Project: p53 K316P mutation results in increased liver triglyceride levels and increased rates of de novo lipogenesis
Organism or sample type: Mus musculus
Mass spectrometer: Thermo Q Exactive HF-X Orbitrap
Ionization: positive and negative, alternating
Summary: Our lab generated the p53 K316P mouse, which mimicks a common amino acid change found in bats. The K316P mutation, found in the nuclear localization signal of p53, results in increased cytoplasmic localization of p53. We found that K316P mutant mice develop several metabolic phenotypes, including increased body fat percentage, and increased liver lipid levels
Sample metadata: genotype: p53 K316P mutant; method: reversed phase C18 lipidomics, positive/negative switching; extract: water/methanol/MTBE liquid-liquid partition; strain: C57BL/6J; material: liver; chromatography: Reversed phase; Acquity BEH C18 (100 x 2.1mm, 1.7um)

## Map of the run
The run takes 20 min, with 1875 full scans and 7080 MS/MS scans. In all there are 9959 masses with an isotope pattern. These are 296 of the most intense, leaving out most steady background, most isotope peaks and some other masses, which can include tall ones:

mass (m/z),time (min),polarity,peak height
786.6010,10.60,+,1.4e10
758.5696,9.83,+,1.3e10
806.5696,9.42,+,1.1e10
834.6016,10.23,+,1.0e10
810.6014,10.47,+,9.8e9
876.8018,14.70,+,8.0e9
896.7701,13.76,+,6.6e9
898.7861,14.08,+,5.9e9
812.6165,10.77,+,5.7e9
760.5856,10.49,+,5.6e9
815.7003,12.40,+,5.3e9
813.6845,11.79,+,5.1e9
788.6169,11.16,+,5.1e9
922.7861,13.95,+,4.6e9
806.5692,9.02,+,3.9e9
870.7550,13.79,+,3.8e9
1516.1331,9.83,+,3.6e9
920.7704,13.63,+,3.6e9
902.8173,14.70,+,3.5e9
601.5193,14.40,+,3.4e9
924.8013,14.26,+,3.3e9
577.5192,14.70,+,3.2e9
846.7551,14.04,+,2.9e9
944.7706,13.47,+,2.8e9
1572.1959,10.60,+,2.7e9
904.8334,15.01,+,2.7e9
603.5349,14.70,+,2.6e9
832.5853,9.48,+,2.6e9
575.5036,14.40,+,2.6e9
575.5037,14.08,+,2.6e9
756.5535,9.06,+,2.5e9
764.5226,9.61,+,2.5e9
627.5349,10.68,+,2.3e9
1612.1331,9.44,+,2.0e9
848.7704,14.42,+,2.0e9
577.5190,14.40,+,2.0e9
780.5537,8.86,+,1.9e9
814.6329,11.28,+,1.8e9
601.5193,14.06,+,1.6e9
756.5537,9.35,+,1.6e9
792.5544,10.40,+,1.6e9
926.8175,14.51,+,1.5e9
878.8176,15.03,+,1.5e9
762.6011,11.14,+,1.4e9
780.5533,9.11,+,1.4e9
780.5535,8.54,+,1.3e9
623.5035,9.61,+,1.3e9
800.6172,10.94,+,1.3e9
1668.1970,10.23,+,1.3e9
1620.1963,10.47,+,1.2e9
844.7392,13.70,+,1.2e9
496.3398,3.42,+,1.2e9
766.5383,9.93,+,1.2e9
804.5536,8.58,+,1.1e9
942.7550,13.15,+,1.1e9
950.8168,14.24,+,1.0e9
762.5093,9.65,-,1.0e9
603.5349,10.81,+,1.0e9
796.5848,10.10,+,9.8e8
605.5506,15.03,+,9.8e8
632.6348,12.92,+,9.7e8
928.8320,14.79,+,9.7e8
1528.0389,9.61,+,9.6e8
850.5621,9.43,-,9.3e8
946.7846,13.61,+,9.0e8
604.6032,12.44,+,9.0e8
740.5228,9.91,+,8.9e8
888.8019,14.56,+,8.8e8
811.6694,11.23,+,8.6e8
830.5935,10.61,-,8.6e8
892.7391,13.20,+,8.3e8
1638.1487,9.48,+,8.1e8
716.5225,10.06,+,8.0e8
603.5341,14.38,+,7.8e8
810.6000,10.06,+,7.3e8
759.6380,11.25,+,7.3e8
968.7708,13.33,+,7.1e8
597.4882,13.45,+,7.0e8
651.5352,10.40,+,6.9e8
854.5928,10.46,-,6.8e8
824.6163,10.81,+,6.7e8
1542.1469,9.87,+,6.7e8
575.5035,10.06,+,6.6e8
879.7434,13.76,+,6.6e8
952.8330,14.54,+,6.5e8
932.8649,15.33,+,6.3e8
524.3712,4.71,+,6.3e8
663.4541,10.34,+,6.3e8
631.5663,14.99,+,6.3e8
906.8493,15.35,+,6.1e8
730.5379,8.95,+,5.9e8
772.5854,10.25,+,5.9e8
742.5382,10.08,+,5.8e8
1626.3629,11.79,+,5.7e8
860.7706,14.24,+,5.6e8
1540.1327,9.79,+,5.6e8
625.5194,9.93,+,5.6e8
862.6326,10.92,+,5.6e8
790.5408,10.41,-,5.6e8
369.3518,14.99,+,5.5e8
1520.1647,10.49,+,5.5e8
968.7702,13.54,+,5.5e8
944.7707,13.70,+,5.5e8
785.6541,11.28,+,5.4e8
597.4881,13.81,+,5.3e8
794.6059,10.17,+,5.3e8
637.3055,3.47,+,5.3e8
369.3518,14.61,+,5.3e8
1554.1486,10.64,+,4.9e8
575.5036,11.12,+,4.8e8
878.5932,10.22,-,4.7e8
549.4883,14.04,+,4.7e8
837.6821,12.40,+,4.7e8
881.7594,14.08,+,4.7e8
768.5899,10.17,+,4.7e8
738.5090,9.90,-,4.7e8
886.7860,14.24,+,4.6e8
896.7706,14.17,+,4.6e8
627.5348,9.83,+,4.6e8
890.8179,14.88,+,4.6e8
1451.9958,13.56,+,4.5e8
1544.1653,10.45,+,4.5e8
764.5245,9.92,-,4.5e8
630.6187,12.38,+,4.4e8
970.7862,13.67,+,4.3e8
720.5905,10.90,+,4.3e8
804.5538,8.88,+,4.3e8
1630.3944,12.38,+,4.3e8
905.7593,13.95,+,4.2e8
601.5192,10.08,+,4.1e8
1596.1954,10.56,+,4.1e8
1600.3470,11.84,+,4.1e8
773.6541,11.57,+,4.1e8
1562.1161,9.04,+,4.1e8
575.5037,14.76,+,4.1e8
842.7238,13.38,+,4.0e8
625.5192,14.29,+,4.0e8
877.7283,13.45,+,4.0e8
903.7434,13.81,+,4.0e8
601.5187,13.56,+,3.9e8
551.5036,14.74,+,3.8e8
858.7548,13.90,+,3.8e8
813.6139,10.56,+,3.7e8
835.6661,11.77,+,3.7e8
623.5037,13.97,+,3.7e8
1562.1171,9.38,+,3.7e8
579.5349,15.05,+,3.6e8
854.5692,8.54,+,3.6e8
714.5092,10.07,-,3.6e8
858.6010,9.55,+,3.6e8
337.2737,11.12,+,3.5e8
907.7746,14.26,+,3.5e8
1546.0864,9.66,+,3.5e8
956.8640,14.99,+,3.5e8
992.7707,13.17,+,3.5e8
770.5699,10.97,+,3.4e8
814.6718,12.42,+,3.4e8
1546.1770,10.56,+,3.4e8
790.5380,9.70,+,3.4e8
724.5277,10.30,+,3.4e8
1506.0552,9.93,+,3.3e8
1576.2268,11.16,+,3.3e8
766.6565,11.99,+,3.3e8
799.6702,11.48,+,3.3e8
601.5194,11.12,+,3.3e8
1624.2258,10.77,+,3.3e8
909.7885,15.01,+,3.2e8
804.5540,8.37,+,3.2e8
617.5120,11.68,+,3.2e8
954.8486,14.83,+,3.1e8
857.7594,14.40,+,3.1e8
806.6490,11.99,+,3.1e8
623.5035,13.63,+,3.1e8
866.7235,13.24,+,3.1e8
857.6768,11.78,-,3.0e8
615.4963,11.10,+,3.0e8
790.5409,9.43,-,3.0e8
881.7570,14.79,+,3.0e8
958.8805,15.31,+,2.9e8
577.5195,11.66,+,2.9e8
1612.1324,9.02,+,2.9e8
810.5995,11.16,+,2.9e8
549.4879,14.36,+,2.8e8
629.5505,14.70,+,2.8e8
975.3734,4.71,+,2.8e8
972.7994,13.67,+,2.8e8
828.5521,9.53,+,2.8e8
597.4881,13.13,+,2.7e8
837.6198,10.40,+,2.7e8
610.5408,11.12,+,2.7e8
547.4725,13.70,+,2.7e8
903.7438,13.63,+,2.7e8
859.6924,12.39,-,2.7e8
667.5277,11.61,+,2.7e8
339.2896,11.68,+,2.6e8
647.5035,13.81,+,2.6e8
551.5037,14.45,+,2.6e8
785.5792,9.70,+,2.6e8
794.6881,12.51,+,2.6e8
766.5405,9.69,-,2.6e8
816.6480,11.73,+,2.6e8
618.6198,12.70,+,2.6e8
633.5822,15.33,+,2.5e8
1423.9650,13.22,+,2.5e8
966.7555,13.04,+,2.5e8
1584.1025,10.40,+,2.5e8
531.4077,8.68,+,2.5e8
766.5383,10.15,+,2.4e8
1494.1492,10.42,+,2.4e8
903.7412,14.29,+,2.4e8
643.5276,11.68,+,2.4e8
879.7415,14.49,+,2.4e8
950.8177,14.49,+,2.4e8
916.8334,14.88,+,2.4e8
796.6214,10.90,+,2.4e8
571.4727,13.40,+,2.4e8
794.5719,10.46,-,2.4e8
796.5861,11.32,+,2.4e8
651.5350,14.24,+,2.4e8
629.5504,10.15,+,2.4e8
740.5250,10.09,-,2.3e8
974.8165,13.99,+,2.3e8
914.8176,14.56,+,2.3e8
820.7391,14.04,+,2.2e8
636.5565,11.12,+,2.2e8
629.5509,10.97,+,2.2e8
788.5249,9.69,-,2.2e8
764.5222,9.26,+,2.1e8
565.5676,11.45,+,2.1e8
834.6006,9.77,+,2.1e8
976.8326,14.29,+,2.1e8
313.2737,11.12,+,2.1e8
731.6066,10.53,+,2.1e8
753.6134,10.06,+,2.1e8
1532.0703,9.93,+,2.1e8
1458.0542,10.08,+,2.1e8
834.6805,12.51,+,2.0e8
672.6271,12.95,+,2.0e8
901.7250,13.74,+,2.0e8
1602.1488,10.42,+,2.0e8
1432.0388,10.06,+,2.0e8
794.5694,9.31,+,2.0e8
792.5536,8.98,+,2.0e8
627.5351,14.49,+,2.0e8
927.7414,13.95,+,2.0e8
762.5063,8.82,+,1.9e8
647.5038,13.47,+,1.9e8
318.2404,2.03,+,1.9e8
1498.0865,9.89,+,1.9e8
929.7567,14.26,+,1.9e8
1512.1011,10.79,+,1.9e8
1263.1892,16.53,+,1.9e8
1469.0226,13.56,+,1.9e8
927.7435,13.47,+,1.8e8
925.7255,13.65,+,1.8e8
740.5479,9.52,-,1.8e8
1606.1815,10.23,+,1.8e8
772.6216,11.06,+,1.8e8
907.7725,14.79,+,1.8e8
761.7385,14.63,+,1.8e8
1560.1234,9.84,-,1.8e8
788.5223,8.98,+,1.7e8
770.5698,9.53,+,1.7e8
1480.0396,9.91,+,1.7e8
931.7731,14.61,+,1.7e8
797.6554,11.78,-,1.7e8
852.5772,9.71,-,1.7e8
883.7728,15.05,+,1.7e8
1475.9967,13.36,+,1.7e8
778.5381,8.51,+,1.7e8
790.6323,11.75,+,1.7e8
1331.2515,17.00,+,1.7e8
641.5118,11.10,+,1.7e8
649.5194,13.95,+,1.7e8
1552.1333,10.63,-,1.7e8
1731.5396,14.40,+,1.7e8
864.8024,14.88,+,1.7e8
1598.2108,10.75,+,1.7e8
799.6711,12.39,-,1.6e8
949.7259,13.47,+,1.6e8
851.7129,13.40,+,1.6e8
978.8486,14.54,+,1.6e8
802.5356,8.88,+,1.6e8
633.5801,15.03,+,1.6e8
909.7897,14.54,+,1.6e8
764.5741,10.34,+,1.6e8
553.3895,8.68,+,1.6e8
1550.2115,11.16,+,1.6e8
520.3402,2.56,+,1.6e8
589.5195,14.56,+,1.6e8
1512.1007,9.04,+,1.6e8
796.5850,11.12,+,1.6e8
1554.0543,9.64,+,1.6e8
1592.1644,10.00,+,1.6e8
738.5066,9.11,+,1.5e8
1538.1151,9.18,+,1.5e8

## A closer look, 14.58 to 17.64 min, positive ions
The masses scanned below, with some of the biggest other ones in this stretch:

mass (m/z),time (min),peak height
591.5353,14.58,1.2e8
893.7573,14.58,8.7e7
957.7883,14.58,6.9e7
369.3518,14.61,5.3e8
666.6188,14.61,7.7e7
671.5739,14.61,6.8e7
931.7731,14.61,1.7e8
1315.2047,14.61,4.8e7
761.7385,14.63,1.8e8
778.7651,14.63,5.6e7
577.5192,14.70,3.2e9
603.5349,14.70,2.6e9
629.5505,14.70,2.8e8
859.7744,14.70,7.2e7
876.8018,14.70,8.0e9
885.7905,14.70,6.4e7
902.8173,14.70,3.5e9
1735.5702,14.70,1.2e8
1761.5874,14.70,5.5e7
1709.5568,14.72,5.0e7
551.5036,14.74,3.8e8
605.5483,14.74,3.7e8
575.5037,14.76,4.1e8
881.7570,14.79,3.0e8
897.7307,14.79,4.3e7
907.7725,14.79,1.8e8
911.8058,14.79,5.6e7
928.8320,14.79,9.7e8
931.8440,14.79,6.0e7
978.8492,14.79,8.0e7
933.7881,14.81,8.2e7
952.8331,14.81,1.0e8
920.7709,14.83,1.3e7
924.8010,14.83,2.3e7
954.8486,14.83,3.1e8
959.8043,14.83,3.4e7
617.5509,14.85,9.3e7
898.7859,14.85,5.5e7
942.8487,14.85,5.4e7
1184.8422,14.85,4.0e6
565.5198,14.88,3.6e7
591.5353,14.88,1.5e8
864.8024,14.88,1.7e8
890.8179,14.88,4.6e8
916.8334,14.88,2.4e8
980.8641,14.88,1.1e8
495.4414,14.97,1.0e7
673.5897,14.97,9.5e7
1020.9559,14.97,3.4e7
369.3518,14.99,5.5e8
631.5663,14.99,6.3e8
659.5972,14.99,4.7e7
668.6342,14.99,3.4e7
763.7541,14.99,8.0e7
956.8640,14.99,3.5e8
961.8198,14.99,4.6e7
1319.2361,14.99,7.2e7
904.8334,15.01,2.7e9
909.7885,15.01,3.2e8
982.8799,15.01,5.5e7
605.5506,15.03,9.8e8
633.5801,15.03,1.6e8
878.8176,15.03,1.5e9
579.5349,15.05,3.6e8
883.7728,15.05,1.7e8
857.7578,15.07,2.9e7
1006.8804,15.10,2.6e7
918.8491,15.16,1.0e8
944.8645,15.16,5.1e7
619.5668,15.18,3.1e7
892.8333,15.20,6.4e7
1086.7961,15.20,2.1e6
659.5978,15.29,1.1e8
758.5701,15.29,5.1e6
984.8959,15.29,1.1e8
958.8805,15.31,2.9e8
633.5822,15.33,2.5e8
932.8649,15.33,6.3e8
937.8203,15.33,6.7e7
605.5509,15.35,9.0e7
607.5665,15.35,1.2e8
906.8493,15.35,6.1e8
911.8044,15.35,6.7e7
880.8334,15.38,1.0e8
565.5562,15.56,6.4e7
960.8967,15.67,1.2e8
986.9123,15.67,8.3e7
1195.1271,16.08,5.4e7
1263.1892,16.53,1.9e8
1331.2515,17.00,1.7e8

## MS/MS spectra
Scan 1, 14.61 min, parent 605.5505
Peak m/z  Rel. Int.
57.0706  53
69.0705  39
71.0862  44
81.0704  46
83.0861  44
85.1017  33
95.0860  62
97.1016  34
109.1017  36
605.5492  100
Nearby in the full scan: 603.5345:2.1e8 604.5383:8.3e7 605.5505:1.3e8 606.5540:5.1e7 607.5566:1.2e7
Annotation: Composition C39H73O4+; not identified further. (p = 1.00). Likely class: Glycerolipids.
Fragment ions:
- m/z 605.5492 C39H73O4+ (precursor)
- m/z 109.1017 C8H13+
- m/z 97.1016 C7H13+
- m/z 95.0860 C7H11+
- m/z 85.1017 C6H13+
- m/z 83.0861 C6H11+
- m/z 81.0704 C6H9+
- m/z 71.0862 C5H11+
- m/z 69.0705 C5H9+
- m/z 57.0706 C4H9+

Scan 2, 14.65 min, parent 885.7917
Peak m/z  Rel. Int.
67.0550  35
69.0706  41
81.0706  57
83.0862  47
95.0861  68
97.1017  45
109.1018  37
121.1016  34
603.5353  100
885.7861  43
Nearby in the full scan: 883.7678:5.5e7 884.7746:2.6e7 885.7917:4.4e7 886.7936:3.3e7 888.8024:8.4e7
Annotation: Ion C57H105O6+, likely [M+H]+ of C57H104O6; structure open. (p = 0.98). Likely class: Glycerolipids.
Fragment ions:
- m/z 885.7861 C57H105O6+ (precursor)
- m/z 603.5353 C39H71O4+
- m/z 121.1016 C9H13+
- m/z 109.1018 C8H13+
- m/z 97.1017 C7H13+
- m/z 95.0861 C7H11+
- m/z 83.0862 C6H11+
- m/z 81.0706 C6H9+
- m/z 69.0706 C5H9+
- m/z 67.0550 C5H7+

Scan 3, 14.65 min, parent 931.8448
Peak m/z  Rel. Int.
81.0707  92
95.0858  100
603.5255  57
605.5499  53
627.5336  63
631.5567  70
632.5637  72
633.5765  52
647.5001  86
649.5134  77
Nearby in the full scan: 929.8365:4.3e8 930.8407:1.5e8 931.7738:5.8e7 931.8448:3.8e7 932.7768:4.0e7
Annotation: Composition C58H111N2O6+; not identified further. This ion alone may not settle the call. (p = 0.98).
Fragment ions:
- m/z 632.5637 C40H74NO4+
- m/z 631.5567 C40H73NO4+•
- m/z 627.5336 C36H71N2O6+
- m/z 603.5255 C38H69NO4+•
- m/z 95.0858 C7H11+
- m/z 81.0707 C6H9+

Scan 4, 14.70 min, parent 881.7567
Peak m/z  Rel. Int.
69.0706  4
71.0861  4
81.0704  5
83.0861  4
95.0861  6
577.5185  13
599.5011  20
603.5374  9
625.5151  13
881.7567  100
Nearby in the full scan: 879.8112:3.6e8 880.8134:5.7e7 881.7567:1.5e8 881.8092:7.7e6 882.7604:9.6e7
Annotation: Ion C55H102NaO6+, likely [M+Na]+ of C55H102O6; structure open. (p = 0.91). Likely class: Glycerolipids.
Fragment ions:
- m/z 881.7567 C55H102NaO6+ (precursor)
- m/z 599.5011 C37H68NaO4+
- m/z 95.0861 C7H11+
- m/z 83.0861 C6H11+
- m/z 81.0704 C6H9+
- m/z 71.0861 C5H11+
- m/z 69.0706 C5H9+

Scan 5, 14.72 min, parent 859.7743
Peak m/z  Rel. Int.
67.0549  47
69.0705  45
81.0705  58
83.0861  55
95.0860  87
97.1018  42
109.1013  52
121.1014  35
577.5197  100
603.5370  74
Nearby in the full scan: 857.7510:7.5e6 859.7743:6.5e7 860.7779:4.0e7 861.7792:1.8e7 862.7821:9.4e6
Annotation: Ion C55H103O6+, likely [M+H]+ of C55H102O6; structure open. (p = 0.97). Likely class: Glycerolipids.
Fragment ions:
- m/z 603.5370 C39H71O4+
- m/z 577.5197 C37H69O4+
- m/z 121.1014 C9H13+
- m/z 109.1013 C8H13+
- m/z 97.1018 C7H13+
- m/z 95.0860 C7H11+
- m/z 83.0861 C6H11+
- m/z 81.0705 C6H9+
- m/z 69.0705 C5H9+
- m/z 67.0549 C5H7+

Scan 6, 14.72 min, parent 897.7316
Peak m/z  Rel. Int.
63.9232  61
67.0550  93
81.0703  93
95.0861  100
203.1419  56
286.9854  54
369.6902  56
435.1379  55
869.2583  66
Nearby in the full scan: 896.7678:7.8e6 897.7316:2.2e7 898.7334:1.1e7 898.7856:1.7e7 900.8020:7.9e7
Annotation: Appears at about the same time as scan 4, and the two masses fit one molecule, C55H102O6, as [M+Na]+ there and [M+K]+ here. That would make the ion C55H102KO6+.

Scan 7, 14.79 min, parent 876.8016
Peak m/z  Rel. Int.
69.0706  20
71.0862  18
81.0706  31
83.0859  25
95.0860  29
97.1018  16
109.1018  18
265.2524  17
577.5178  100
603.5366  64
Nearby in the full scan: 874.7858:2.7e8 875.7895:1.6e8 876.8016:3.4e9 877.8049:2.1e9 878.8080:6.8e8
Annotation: Comes out with scan 5, and together they fit one molecule, C55H102O6, as [M+H]+ there and [M+NH4]+ here. Level 3: TG 52:2 | C55H102O6 | [M+NH4]+.
Fragment ions:
- m/z 603.5366 C39H71O4+
- m/z 265.2524 C18H33O+
- m/z 109.1018 C8H13+
- m/z 97.1018 C7H13+
- m/z 95.0860 C7H11+
- m/z 83.0859 C6H11+
- m/z 81.0706 C6H9+
- m/z 71.0862 C5H11+
- m/z 69.0706 C5H9+

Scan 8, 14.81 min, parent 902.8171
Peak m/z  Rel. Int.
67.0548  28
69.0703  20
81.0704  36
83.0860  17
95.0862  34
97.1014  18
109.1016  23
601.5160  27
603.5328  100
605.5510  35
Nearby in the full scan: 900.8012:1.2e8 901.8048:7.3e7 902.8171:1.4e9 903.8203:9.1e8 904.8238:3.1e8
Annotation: Elutes with scan 2, and the two masses fit one molecule, C57H104O6, as [M+H]+ there and [M+NH4]+ here. Level 3: TG 54:3 | C57H104O6 | [M+NH4]+. Only the total of carbons and double bonds is known.
Fragment ions:
- m/z 605.5510 C39H73O4+
- m/z 109.1016 C8H13+
- m/z 97.1014 C7H13+
- m/z 95.0862 C7H11+
- m/z 83.0860 C6H11+
- m/z 81.0704 C6H9+
- m/z 69.0703 C5H9+
- m/z 67.0548 C5H7+

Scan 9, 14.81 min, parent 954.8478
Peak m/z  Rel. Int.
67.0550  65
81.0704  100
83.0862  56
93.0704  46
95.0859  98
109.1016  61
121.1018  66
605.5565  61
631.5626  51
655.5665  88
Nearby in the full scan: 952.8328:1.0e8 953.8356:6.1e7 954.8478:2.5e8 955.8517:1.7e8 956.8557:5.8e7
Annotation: Composition C61H112NO6+; not identified further. (p = 0.99). Likely class: Glycerolipids.
Fragment ions:
- m/z 655.5665 C43H75O4+
- m/z 605.5565 C42H71NO+•
- m/z 121.1018 C9H13+
- m/z 109.1016 C8H13+
- m/z 95.0859 C7H11+
- m/z 93.0704 C7H9+
- m/z 83.0862 C6H11+
- m/z 81.0704 C6H9+
- m/z 67.0550 C5H7+

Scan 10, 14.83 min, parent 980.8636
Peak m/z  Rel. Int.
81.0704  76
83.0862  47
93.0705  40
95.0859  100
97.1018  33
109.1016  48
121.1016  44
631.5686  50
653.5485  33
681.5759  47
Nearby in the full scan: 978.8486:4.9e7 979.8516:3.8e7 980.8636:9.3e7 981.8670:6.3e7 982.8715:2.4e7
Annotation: Tentative composition C63H114NO6+.
Fragment ions:
- m/z 631.5686 C41H75O4+
- m/z 121.1016 C9H13+
- m/z 109.1016 C8H13+
- m/z 97.1018 C7H13+
- m/z 95.0859 C7H11+
- m/z 93.0705 C7H9+
- m/z 83.0862 C6H11+
- m/z 81.0704 C6H9+

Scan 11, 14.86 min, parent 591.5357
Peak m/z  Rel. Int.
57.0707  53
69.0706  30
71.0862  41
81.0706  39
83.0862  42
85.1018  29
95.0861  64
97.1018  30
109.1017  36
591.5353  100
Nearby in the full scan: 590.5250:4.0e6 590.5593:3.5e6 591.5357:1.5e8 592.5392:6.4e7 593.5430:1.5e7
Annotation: Composition C38H71O4+; not identified further. (p = 1.00). Likely class: Glycerolipids.
Fragment ions:
- m/z 591.5353 C38H71O4+ (precursor)
- m/z 109.1017 C8H13+
- m/z 97.1018 C7H13+
- m/z 95.0861 C7H11+
- m/z 85.1018 C6H13+
- m/z 83.0862 C6H11+
- m/z 81.0706 C6H9+
- m/z 71.0862 C5H11+
- m/z 69.0706 C5H9+
- m/z 57.0707 C4H9+

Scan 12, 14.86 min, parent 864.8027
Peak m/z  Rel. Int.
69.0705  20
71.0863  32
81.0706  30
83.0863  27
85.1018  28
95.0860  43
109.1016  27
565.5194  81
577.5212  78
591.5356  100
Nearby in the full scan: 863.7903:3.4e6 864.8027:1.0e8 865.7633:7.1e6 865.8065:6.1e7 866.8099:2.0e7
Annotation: Lipid: TG 51:1 (C54H102O6, [M+NH4]+). Only the total of carbons and double bonds is known.
Fragment ions:
- m/z 591.5356 C38H71O4+
- m/z 577.5212 C37H69O4+
- m/z 565.5194 C36H69O4+
- m/z 109.1016 C8H13+
- m/z 95.0860 C7H11+
- m/z 85.1018 C6H13+
- m/z 83.0863 C6H11+
- m/z 81.0706 C6H9+
- m/z 71.0863 C5H11+
- m/z 69.0705 C5H9+

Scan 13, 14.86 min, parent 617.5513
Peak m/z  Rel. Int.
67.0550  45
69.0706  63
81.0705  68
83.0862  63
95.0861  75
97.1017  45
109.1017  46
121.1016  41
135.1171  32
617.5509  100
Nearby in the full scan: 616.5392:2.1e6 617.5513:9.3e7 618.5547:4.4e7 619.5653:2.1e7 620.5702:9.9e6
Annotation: Tentative composition C40H73O4+.
Fragment ions:
- m/z 617.5509 C40H73O4+ (precursor)
- m/z 135.1171 C10H15+
- m/z 121.1016 C9H13+
- m/z 109.1017 C8H13+
- m/z 97.1017 C7H13+
- m/z 95.0861 C7H11+
- m/z 83.0862 C6H11+
- m/z 81.0705 C6H9+
- m/z 69.0706 C5H9+
- m/z 67.0550 C5H7+

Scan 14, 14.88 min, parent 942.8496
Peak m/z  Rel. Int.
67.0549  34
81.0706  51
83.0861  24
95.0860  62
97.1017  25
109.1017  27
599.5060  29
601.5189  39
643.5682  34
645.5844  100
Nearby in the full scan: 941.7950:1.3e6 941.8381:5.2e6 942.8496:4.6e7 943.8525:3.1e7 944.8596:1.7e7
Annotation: Tentative composition C60H112NO6+. (p = 0.81).
Fragment ions:
- m/z 645.5844 C42H77O4+
- m/z 643.5682 C42H75O4+
- m/z 601.5189 C39H69O4+
- m/z 599.5060 C39H67O4+
- m/z 109.1017 C8H13+
- m/z 97.1017 C7H13+
- m/z 95.0860 C7H11+
- m/z 83.0861 C6H11+
- m/z 81.0706 C6H9+
- m/z 67.0549 C5H7+

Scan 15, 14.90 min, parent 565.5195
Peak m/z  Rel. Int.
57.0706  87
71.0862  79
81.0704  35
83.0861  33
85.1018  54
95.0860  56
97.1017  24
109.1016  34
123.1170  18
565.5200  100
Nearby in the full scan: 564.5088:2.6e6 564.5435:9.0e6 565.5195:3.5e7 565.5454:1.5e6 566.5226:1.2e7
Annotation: Appears at about the same time as scan 12, which has this ion among its fragments, so it may be a piece formed before the scan. Going by this scan only: Composition C36H69O4+; not identified further. (p = 0.93). Likely class: Glycerolipids.
Fragment ions:
- m/z 565.5200 C36H69O4+ (precursor)
- m/z 123.1170 C9H15+
- m/z 109.1016 C8H13+
- m/z 97.1017 C7H13+
- m/z 95.0860 C7H11+
- m/z 85.1018 C6H13+
- m/z 83.0861 C6H11+
- m/z 81.0704 C6H9+
- m/z 71.0862 C5H11+
- m/z 57.0706 C4H9+

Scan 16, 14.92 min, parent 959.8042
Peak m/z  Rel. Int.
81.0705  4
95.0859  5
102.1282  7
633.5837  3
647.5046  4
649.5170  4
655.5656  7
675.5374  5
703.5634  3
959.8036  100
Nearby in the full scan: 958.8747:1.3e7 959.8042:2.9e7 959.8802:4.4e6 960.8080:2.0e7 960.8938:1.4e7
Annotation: Tentative composition C61H108NaO6+.
Fragment ions:
- m/z 959.8036 C61H108NaO6+ (precursor)
- m/z 703.5634 C45H76NaO4+
- m/z 675.5374 C43H72NaO4+
- m/z 649.5170 C41H70NaO4+
- m/z 647.5046 C41H68NaO4+
- m/z 95.0859 C7H11+
- m/z 81.0705 C6H9+

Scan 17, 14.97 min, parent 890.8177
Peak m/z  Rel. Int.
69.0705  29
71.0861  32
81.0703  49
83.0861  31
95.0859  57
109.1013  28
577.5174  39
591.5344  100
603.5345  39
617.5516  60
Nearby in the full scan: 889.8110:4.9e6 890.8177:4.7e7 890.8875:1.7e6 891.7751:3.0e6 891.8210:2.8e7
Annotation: [M+NH4]+ of TG 53:2, C56H104O6 (rule-based lipid annotation).
Fragment ions:
- m/z 617.5516 C40H73O4+
- m/z 603.5345 C39H71O4+
- m/z 591.5344 C38H71O4+
- m/z 109.1013 C8H13+
- m/z 95.0859 C7H11+
- m/z 83.0861 C6H11+
- m/z 81.0703 C6H9+
- m/z 71.0861 C5H11+
- m/z 69.0705 C5H9+

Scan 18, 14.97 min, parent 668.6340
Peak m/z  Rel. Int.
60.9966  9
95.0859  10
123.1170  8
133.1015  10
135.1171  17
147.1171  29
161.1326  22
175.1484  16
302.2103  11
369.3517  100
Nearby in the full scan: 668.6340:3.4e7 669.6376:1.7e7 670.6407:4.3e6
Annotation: cholesteryl ester; CE 18:1; C45H78O2; [M+NH4]+. Double-bond position and branching are not determined.
Fragment ions:
- m/z 369.3517 C27H45+
- m/z 175.1484 C13H19+
- m/z 161.1326 C12H17+
- m/z 147.1171 C11H15+
- m/z 135.1171 C10H15+
- m/z 133.1015 C10H13+
- m/z 123.1170 C9H15+
- m/z 95.0859 C7H11+

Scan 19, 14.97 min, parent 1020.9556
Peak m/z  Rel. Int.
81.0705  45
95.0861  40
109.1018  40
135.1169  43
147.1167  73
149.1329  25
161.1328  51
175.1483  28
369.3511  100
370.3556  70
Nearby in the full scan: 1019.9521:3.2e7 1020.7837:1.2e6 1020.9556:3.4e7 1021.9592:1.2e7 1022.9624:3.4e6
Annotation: Small ions: 161.1328 C12H17+, 149.1329 C11H17+, 147.1167 C11H15+, 135.1169 C10H15+, 109.1018 C8H13+, 95.0861 C7H11+, 81.0705 C6H9+.

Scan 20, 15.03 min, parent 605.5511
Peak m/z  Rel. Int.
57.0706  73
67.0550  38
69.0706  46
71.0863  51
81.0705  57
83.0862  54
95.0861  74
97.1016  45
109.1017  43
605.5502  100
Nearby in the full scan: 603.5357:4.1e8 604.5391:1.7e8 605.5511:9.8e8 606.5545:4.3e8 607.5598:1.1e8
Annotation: Ion C39H73O4+, likely [M+H-H2O]+ of C39H74O5; structure open. (p = 0.94).
Fragment ions:
- m/z 605.5502 C39H73O4+ (precursor)
- m/z 109.1017 C8H13+
- m/z 97.1016 C7H13+
- m/z 95.0861 C7H11+
- m/z 83.0862 C6H11+
- m/z 81.0705 C6H9+
- m/z 71.0863 C5H11+
- m/z 69.0706 C5H9+
- m/z 67.0550 C5H7+
- m/z 57.0706 C4H9+

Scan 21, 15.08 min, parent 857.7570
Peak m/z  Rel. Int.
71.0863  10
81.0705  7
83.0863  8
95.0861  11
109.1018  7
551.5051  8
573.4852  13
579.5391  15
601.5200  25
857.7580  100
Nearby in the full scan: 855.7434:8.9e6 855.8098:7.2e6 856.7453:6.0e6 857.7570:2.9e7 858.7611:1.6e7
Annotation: Tentative composition C53H102NaO6+.
Fragment ions:
- m/z 857.7580 C53H102NaO6+ (precursor)
- m/z 601.5200 C37H70NaO4+
- m/z 579.5391 C37H71O4+
- m/z 573.4852 C35H66NaO4+
- m/z 109.1018 C8H13+
- m/z 95.0861 C7H11+
- m/z 83.0863 C6H11+
- m/z 81.0705 C6H9+
- m/z 71.0863 C5H11+

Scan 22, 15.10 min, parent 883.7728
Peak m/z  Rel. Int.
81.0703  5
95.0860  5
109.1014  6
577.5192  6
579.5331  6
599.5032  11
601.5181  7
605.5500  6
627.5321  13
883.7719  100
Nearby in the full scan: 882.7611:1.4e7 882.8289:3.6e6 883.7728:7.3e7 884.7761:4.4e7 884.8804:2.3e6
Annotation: Ion C55H104NaO6+, likely [M+Na]+ of C55H104O6; structure open. (p = 0.94). Likely class: Glycerolipids.
Fragment ions:
- m/z 883.7719 C55H104NaO6+ (precursor)
- m/z 627.5321 C39H72NaO4+
- m/z 601.5181 C37H70NaO4+
- m/z 599.5032 C37H68NaO4+
- m/z 579.5331 C35H72NaO4+
- m/z 109.1014 C8H13+
- m/z 95.0860 C7H11+
- m/z 81.0703 C6H9+

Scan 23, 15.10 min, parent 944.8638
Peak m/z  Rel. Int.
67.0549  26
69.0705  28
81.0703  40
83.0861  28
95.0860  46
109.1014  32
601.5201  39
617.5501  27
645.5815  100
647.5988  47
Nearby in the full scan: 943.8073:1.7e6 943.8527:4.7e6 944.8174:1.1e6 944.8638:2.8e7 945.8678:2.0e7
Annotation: Composition C60H114NO6+; not identified further. (p = 0.99).
Fragment ions:
- m/z 647.5988 C42H79O4+
- m/z 645.5815 C42H77O4+
- m/z 617.5501 C40H73O4+
- m/z 601.5201 C39H69O4+
- m/z 109.1014 C8H13+
- m/z 95.0860 C7H11+
- m/z 83.0861 C6H11+
- m/z 81.0703 C6H9+
- m/z 69.0705 C5H9+
- m/z 67.0549 C5H7+

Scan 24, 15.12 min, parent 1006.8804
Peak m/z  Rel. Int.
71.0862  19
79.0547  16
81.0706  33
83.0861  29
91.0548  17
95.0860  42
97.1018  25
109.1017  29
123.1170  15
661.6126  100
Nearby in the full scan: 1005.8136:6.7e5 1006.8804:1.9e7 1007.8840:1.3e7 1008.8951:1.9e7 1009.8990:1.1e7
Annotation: Tentative composition C65H116NO6+.
Fragment ions:
- m/z 661.6126 C43H81O4+
- m/z 123.1170 C9H15+
- m/z 109.1017 C8H13+
- m/z 97.1018 C7H13+
- m/z 95.0860 C7H11+
- m/z 91.0548 C7H7+
- m/z 83.0861 C6H11+
- m/z 81.0706 C6H9+
- m/z 79.0547 C6H7+
- m/z 71.0862 C5H11+

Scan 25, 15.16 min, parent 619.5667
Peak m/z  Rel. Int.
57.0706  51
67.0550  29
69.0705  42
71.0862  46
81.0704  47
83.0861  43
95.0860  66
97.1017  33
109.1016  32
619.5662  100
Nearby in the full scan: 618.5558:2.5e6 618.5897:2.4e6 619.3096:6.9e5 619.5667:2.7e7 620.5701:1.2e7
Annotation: Composition C40H75O4+; not identified further. (p = 0.96). Likely class: Glycerolipids.
Fragment ions:
- m/z 619.5662 C40H75O4+ (precursor)
- m/z 109.1016 C8H13+
- m/z 97.1017 C7H13+
- m/z 95.0860 C7H11+
- m/z 83.0861 C6H11+
- m/z 81.0704 C6H9+
- m/z 71.0862 C5H11+
- m/z 69.0705 C5H9+
- m/z 67.0550 C5H7+
- m/z 57.0706 C4H9+

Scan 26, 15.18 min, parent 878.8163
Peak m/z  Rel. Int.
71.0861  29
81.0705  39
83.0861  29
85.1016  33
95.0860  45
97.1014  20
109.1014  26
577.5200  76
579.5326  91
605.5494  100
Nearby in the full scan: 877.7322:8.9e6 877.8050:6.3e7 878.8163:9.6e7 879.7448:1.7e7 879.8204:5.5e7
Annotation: Elutes with scan 22, and together they fit one molecule, C55H104O6, as [M+Na]+ there and [M+NH4]+ here. Level 3: TG 52:1 | C55H104O6 | [M+NH4]+.
Fragment ions:
- m/z 577.5200 C37H69O4+
- m/z 109.1014 C8H13+
- m/z 97.1014 C7H13+
- m/z 95.0860 C7H11+
- m/z 85.1016 C6H13+
- m/z 83.0861 C6H11+
- m/z 81.0705 C6H9+
- m/z 71.0861 C5H11+

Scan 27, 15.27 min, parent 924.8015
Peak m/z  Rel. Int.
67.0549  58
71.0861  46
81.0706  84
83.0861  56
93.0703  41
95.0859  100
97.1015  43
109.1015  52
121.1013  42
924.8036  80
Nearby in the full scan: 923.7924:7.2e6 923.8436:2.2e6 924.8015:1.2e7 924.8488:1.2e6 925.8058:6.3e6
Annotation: Tentative composition C59H106NO6+.
Fragment ions:
- m/z 924.8036 C59H106NO6+ (precursor)
- m/z 121.1013 C9H13+
- m/z 109.1015 C8H13+
- m/z 97.1015 C7H13+
- m/z 95.0859 C7H11+
- m/z 93.0703 C7H9+
- m/z 83.0861 C6H11+
- m/z 81.0706 C6H9+
- m/z 71.0861 C5H11+
- m/z 67.0549 C5H7+

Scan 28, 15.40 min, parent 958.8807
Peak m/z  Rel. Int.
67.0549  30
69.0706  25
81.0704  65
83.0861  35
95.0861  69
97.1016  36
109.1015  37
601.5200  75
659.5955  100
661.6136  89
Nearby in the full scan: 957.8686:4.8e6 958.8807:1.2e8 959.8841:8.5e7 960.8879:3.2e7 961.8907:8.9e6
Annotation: Composition C61H116NO6+; not identified further. (p = 1.00). Likely class: Glycerolipids.
Fragment ions:
- m/z 661.6136 C43H81O4+
- m/z 601.5200 C39H69O4+
- m/z 109.1015 C8H13+
- m/z 97.1016 C7H13+
- m/z 95.0861 C7H11+
- m/z 83.0861 C6H11+
- m/z 81.0704 C6H9+
- m/z 69.0706 C5H9+
- m/z 67.0549 C5H7+

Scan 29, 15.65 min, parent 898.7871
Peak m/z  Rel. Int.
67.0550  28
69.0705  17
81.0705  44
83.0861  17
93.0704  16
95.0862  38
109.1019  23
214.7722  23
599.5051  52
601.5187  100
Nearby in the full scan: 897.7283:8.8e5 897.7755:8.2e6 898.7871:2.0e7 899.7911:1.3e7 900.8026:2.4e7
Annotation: Lipid: TG 54:5 (C57H100O6, [M+NH4]+).
Fragment ions:
- m/z 601.5187 C39H69O4+
- m/z 599.5051 C39H67O4+
- m/z 109.1019 C8H13+
- m/z 95.0862 C7H11+
- m/z 93.0704 C7H9+
- m/z 83.0861 C6H11+
- m/z 81.0705 C6H9+
- m/z 69.0705 C5H9+
- m/z 67.0550 C5H7+

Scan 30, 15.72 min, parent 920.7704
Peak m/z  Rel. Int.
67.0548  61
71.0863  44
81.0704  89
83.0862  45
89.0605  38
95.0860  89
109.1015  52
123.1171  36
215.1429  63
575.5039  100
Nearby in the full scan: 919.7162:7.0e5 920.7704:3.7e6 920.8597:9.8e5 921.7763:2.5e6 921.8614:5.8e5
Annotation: Composition C57H103NNaO6+; not identified further. This ion alone may not settle the call. (p = 0.94).
Fragment ions:
- m/z 215.1429 C15H19O+
- m/z 123.1171 C9H15+
- m/z 109.1015 C8H13+
- m/z 95.0860 C7H11+
- m/z 83.0862 C6H11+
- m/z 81.0704 C6H9+
- m/z 71.0863 C5H11+
- m/z 67.0548 C5H7+

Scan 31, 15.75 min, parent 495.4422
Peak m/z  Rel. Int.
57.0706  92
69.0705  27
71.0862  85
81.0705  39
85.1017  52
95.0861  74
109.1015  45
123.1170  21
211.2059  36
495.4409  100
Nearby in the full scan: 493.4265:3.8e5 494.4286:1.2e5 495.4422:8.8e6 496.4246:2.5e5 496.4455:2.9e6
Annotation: Composition C31H59O4+; not identified further. (p = 1.00). Likely class: Glycerolipids.
Fragment ions:
- m/z 495.4409 C31H59O4+ (precursor)
- m/z 211.2059 C14H27O+
- m/z 123.1170 C9H15+
- m/z 109.1015 C8H13+
- m/z 95.0861 C7H11+
- m/z 85.1017 C6H13+
- m/z 81.0705 C6H9+
- m/z 71.0862 C5H11+
- m/z 69.0705 C5H9+
- m/z 57.0706 C4H9+

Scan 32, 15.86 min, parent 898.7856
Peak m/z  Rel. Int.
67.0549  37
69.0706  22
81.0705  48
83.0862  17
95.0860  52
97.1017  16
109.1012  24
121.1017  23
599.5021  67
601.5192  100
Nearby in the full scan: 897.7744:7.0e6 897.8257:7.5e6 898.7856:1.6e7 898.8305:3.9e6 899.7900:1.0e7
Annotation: triacylglycerol; TG 54:5; C57H100O6; [M+NH4]+. Sum composition; the individual chains are not resolved.
Fragment ions:
- m/z 601.5192 C39H69O4+
- m/z 121.1017 C9H13+
- m/z 109.1012 C8H13+
- m/z 97.1017 C7H13+
- m/z 95.0860 C7H11+
- m/z 83.0862 C6H11+
- m/z 81.0705 C6H9+
- m/z 69.0706 C5H9+
- m/z 67.0549 C5H7+

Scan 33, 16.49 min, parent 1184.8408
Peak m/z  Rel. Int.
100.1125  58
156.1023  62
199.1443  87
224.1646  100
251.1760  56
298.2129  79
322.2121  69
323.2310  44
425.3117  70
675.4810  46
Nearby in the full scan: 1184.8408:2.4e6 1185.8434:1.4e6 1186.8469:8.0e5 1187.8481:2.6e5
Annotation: Tentatively CC=CCC(C)C=C1C(=O)NC(CC)C(=O)N(C)CC(=O)N(C)C(CC(C)C)C(=O)NC(C(C)C)C(=O)N(C)C(CC(C)C)C(=O)NC(C)C(=O)NC(C)C(=O)N(C)C(CC(C)C)C(=O)N(C)C(CC(C)C)C(=O)N(C)C(C(C)C)C(=O)N1C or a related isomer (C62H109N11O11, [M+H]+). (p = 0.52).
Fragment ions:
- m/z 322.2121 C13H24N9O+
- m/z 298.2129 C15H28N3O3+
- m/z 251.1760 C14H23N2O2+
- m/z 224.1646 C13H22NO2+
- m/z 199.1443 C10H19N2O2+
- m/z 156.1023 C8H14NO2+
- m/z 100.1125 C6H14N+
Structure candidates, most likely first:
- CC=CCC(C)C=C1C(=O)NC(CC)C(=O)N(C)CC(=O)N(C)C(CC(C)C)C(=O)NC(C(C)C)C(=O)N(C)C(CC(C)C)C(=O)NC(C)C(=O)NC(C)C(=O)N(C)C(CC(C)C)C(=O)N(C)C(CC(C)C)C(=O)N(C)C(C(C)C)C(=O)N1C as [M+H]+ 0.21
- CC=CCC(C)C1CC(C)C2C(=O)N(C)C1C(=O)NC(CC)C(=O)N(C)CC(=O)N(C)C(CC(C)C)C(=O)NC(C(C)C)C(=O)N(C)C(CC(C)C)C(=O)NC(C)C(=O)NC(C)C(=O)N(C)C(CC(C)C)C(=O)N(C)C(CC(C)C)C(=O)N2C as [M+H]+ 0.05
- Isocyclosporin A, CC=CCC(C)C1OC(=O)C(C(C)C)N(C)C(=O)C(CC(C)C)N(C)C(=O)C(CC(C)C)N(C)C(=O)C(C)NC(=O)C(C)NC(=O)C(CC(C)C)N(C)C(=O)C(C(C)C)NC(=O)C(CC(C)C)N(C)C(=O)CN(C)C(=O)C(CC)NC(=O)C1NC as [M+H-H2O]+ 0.03
- none of these 0.71

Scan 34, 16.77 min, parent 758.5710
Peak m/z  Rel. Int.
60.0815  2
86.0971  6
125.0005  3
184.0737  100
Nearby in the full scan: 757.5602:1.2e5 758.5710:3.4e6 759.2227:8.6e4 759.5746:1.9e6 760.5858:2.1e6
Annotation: Likely the lipid PC 34:2 (C42H80NO8P, [M+H]+). (p = 0.89).
Fragment ions:
- m/z 184.0737 C5H15NO4P+
- m/z 86.0971 C5H12N+

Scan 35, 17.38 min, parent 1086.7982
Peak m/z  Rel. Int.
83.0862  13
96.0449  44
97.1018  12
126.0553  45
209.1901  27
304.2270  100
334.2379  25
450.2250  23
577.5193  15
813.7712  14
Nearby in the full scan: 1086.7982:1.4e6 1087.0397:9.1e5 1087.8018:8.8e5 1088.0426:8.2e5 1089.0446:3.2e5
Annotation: Small ions: 126.0553 C6H8NO2+, 97.1018 C7H13+, 96.0449 C5H6NO+, 83.0862 C6H11+.

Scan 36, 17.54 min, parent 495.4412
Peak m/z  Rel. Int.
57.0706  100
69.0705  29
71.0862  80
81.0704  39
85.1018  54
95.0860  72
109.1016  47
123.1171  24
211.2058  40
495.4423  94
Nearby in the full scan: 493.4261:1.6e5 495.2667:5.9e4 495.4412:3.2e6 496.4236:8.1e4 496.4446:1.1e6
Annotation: Composition C31H59O4+; not identified further. (p = 1.00).
Fragment ions:
- m/z 495.4423 C31H59O4+ (precursor)
- m/z 211.2058 C14H27O+
- m/z 123.1171 C9H15+
- m/z 109.1016 C8H13+
- m/z 95.0860 C7H11+
- m/z 85.1018 C6H13+
- m/z 81.0704 C6H9+
- m/z 71.0862 C5H11+
- m/z 69.0705 C5H9+
- m/z 57.0706 C4H9+

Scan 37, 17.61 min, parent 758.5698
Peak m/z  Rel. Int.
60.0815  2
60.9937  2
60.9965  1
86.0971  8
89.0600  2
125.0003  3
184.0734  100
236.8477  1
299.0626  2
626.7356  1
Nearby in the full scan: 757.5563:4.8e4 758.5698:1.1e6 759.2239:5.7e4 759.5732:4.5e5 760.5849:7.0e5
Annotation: PC 34:2, C42H80NO8P, [M+H]+; phosphatidylcholine by its class-specific fragments.
Fragment ions:
- m/z 184.0734 C5H15NO4P+
- m/z 86.0971 C5H12N+

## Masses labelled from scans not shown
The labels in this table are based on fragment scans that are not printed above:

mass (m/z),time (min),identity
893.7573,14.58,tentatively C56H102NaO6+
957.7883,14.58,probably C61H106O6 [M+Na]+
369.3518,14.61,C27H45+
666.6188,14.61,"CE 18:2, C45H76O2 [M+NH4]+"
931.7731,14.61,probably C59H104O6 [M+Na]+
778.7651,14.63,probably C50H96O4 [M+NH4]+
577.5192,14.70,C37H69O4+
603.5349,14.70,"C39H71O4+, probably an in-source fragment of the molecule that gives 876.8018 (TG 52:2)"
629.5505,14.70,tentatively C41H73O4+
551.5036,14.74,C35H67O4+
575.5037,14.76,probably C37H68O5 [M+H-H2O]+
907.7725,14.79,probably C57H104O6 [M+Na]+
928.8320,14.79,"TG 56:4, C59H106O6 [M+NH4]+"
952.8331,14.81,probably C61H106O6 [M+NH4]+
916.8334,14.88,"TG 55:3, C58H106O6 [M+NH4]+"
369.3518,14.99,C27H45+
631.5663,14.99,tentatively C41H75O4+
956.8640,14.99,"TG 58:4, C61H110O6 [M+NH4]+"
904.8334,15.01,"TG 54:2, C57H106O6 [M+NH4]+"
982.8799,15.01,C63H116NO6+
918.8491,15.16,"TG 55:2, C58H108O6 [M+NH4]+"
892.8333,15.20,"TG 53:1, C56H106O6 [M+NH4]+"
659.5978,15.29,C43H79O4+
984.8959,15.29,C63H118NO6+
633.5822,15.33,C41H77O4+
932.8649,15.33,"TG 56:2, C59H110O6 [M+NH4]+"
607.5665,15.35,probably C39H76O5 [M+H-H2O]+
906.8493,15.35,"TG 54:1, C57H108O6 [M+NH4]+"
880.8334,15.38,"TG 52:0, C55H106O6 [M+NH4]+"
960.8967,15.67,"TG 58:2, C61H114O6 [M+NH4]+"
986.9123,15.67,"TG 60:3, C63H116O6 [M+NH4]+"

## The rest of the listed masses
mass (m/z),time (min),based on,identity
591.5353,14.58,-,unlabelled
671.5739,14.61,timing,probably [M+Na]+ of the molecule that gives 666.6188 (CE 18:2)
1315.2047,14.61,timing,probably [2M+NH4]+ of the molecule that gives 666.6188 (CE 18:2)
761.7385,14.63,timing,probably [M+H]+ of the molecule that gives 778.7651 (C50H96O4)
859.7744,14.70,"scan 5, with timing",probably [M+H]+ of the molecule that gives 876.8018 (TG 52:2)
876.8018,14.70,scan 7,"TG 52:2, C55H102O6 [M+NH4]+"
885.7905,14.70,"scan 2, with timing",probably [M+H]+ of the molecule that gives 902.8173 (TG 54:3)
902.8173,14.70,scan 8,"TG 54:3, C57H104O6 [M+NH4]+"
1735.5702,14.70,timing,probably [2M+NH4]+ of the molecule that gives 876.8018 (TG 52:2)
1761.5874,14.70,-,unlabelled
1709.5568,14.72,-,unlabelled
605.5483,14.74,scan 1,C39H73O4+
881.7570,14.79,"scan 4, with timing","probably C55H102O6 [M+Na]+, though it may just be [M+H]+ of the molecule that gives 898.7859 (TG 54:5)"
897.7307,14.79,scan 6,tentatively C55H102KO6+
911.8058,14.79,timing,probably [M+H]+ of the molecule that gives 928.8320 (TG 56:4)
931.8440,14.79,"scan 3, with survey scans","probably an isotope peak of 928.8320, and not the ion that its scan alone suggests"
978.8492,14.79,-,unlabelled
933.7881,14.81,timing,probably [M+Na]+ of the molecule that gives 928.8320 (TG 56:4)
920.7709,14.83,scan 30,probably C57H103NNaO6+
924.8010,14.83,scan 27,tentatively C59H106NO6+
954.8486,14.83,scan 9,C61H112NO6+
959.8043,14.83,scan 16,tentatively C61H108NaO6+
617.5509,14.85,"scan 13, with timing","C40H73O4+, probably an in-source fragment of the molecule that gives 890.8179 (TG 53:2)"
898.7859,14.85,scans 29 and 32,"TG 54:5, C57H100O6 [M+NH4]+"
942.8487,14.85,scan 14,tentatively C60H112NO6+
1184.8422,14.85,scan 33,"tentatively CC=CCC(C)C=C1C(=O)NC(CC)C(=O)N(C)CC(=O)N(C)C(CC(C)C)C(=O)NC(C(C)C)C(=O)N(C)C(CC(C)C)C(=O)NC(C)C(=O)NC(C)C(=O)N(C)C(CC(C)C)C(=O)N(C)C(CC(C)C)C(=O)N(C)C(C(C)C)C(=O)N1C or an isomer, C62H109N11O11 [M+H]+"
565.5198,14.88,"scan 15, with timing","C36H69O4+, probably an in-source fragment of the molecule that gives 864.8024 (TG 51:1)"
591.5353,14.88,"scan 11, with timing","C38H71O4+, probably an in-source fragment of the molecule that gives 890.8179 (TG 53:2)"
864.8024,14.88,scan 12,"TG 51:1, C54H102O6 [M+NH4]+"
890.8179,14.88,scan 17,"TG 53:2, C56H104O6 [M+NH4]+"
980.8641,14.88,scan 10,tentatively C63H114NO6+
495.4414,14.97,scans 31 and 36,C31H59O4+
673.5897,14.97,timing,probably [M+Na]+ of the molecule that gives 668.6342 (CE 18:1)
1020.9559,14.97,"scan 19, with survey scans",probably an isotope peak of 1019.9517
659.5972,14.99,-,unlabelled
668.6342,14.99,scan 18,"CE 18:1, C45H78O2 [M+NH4]+"
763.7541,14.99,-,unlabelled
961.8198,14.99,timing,probably [M+Na]+ of the molecule that gives 956.8640 (TG 58:4)
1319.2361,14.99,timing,probably [2M+NH4]+ of the molecule that gives 668.6342 (CE 18:1)
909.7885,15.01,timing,probably [M+Na]+ of the molecule that gives 904.8334 (TG 54:2)
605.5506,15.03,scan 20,probably C39H74O5 [M+H-H2O]+
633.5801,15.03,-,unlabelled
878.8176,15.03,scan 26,"TG 52:1, C55H104O6 [M+NH4]+"
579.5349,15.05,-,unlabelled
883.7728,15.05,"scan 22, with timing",probably [M+Na]+ of the molecule that gives 878.8176 (TG 52:1)
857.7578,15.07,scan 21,tentatively C53H102NaO6+
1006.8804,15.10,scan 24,tentatively C65H116NO6+
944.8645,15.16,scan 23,C60H114NO6+
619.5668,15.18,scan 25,C40H75O4+
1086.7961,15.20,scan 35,unlabelled
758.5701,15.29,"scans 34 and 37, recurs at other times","likely PC 34:2, C42H80NO8P [M+H]+ (perhaps background, or a peak's tail)"
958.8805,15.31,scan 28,C61H116NO6+
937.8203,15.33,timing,probably [M+Na]+ of the molecule that gives 932.8649 (TG 56:2)
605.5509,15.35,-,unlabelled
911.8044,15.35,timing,probably [M+Na]+ of the molecule that gives 906.8493 (TG 54:1)
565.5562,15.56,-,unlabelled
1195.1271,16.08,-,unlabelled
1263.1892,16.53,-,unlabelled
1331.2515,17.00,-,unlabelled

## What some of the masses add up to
- At 14.61 min, 3 masses probably come from one molecule, CE 18:2 (C45H76O2): 666.6188 [M+NH4]+, 671.5739 [M+Na]+ and 1315.2047 [2M+NH4]+.
- At 14.63 min, 2 masses probably come from one molecule, C50H96O4: 778.7651 [M+NH4]+ and 761.7385 [M+H]+.
- At 14.70 min, 4 masses probably come from one molecule, TG 52:2 (C55H102O6): 876.8018 [M+NH4]+, 859.7744 [M+H]+, 1735.5702 [2M+NH4]+ and 603.5349 fragment.
- At 14.70 min, 2 masses probably come from one molecule, TG 54:3 (C57H104O6): 902.8173 [M+NH4]+ and 885.7905 [M+H]+.
- At 14.79 min, 3 masses probably come from one molecule, TG 56:4 (C59H106O6): 928.8320 [M+NH4]+, 911.8058 [M+H]+ and 933.7881 [M+Na]+.
- At 14.88 min, 3 masses probably come from one molecule, TG 53:2 (C56H104O6): 890.8179 [M+NH4]+, 591.5353 fragment and 617.5509 fragment.
- At 14.88 min, 2 masses probably come from one molecule, TG 51:1 (C54H102O6): 864.8024 [M+NH4]+ and 565.5198 fragment.
- At 14.99 min, 3 masses probably come from one molecule, CE 18:1 (C45H78O2): 668.6342 [M+NH4]+, 673.5897 [M+Na]+ and 1319.2361 [2M+NH4]+.
- At 14.99 min, 2 masses probably come from one molecule, TG 58:4 (C61H110O6): 956.8640 [M+NH4]+ and 961.8198 [M+Na]+.
- At 15.01 min, 2 masses probably come from one molecule, TG 54:2 (C57H106O6): 904.8334 [M+NH4]+ and 909.7885 [M+Na]+.
- At 15.03 min, 2 masses probably come from one molecule, TG 52:1 (C55H104O6): 878.8176 [M+NH4]+ and 883.7728 [M+Na]+.
- At 15.33 min, 2 masses probably come from one molecule, TG 56:2 (C59H110O6): 932.8649 [M+NH4]+ and 937.8203 [M+Na]+.
- At 15.35 min, 2 masses probably come from one molecule, TG 54:1 (C57H108O6): 906.8493 [M+NH4]+ and 911.8044 [M+Na]+.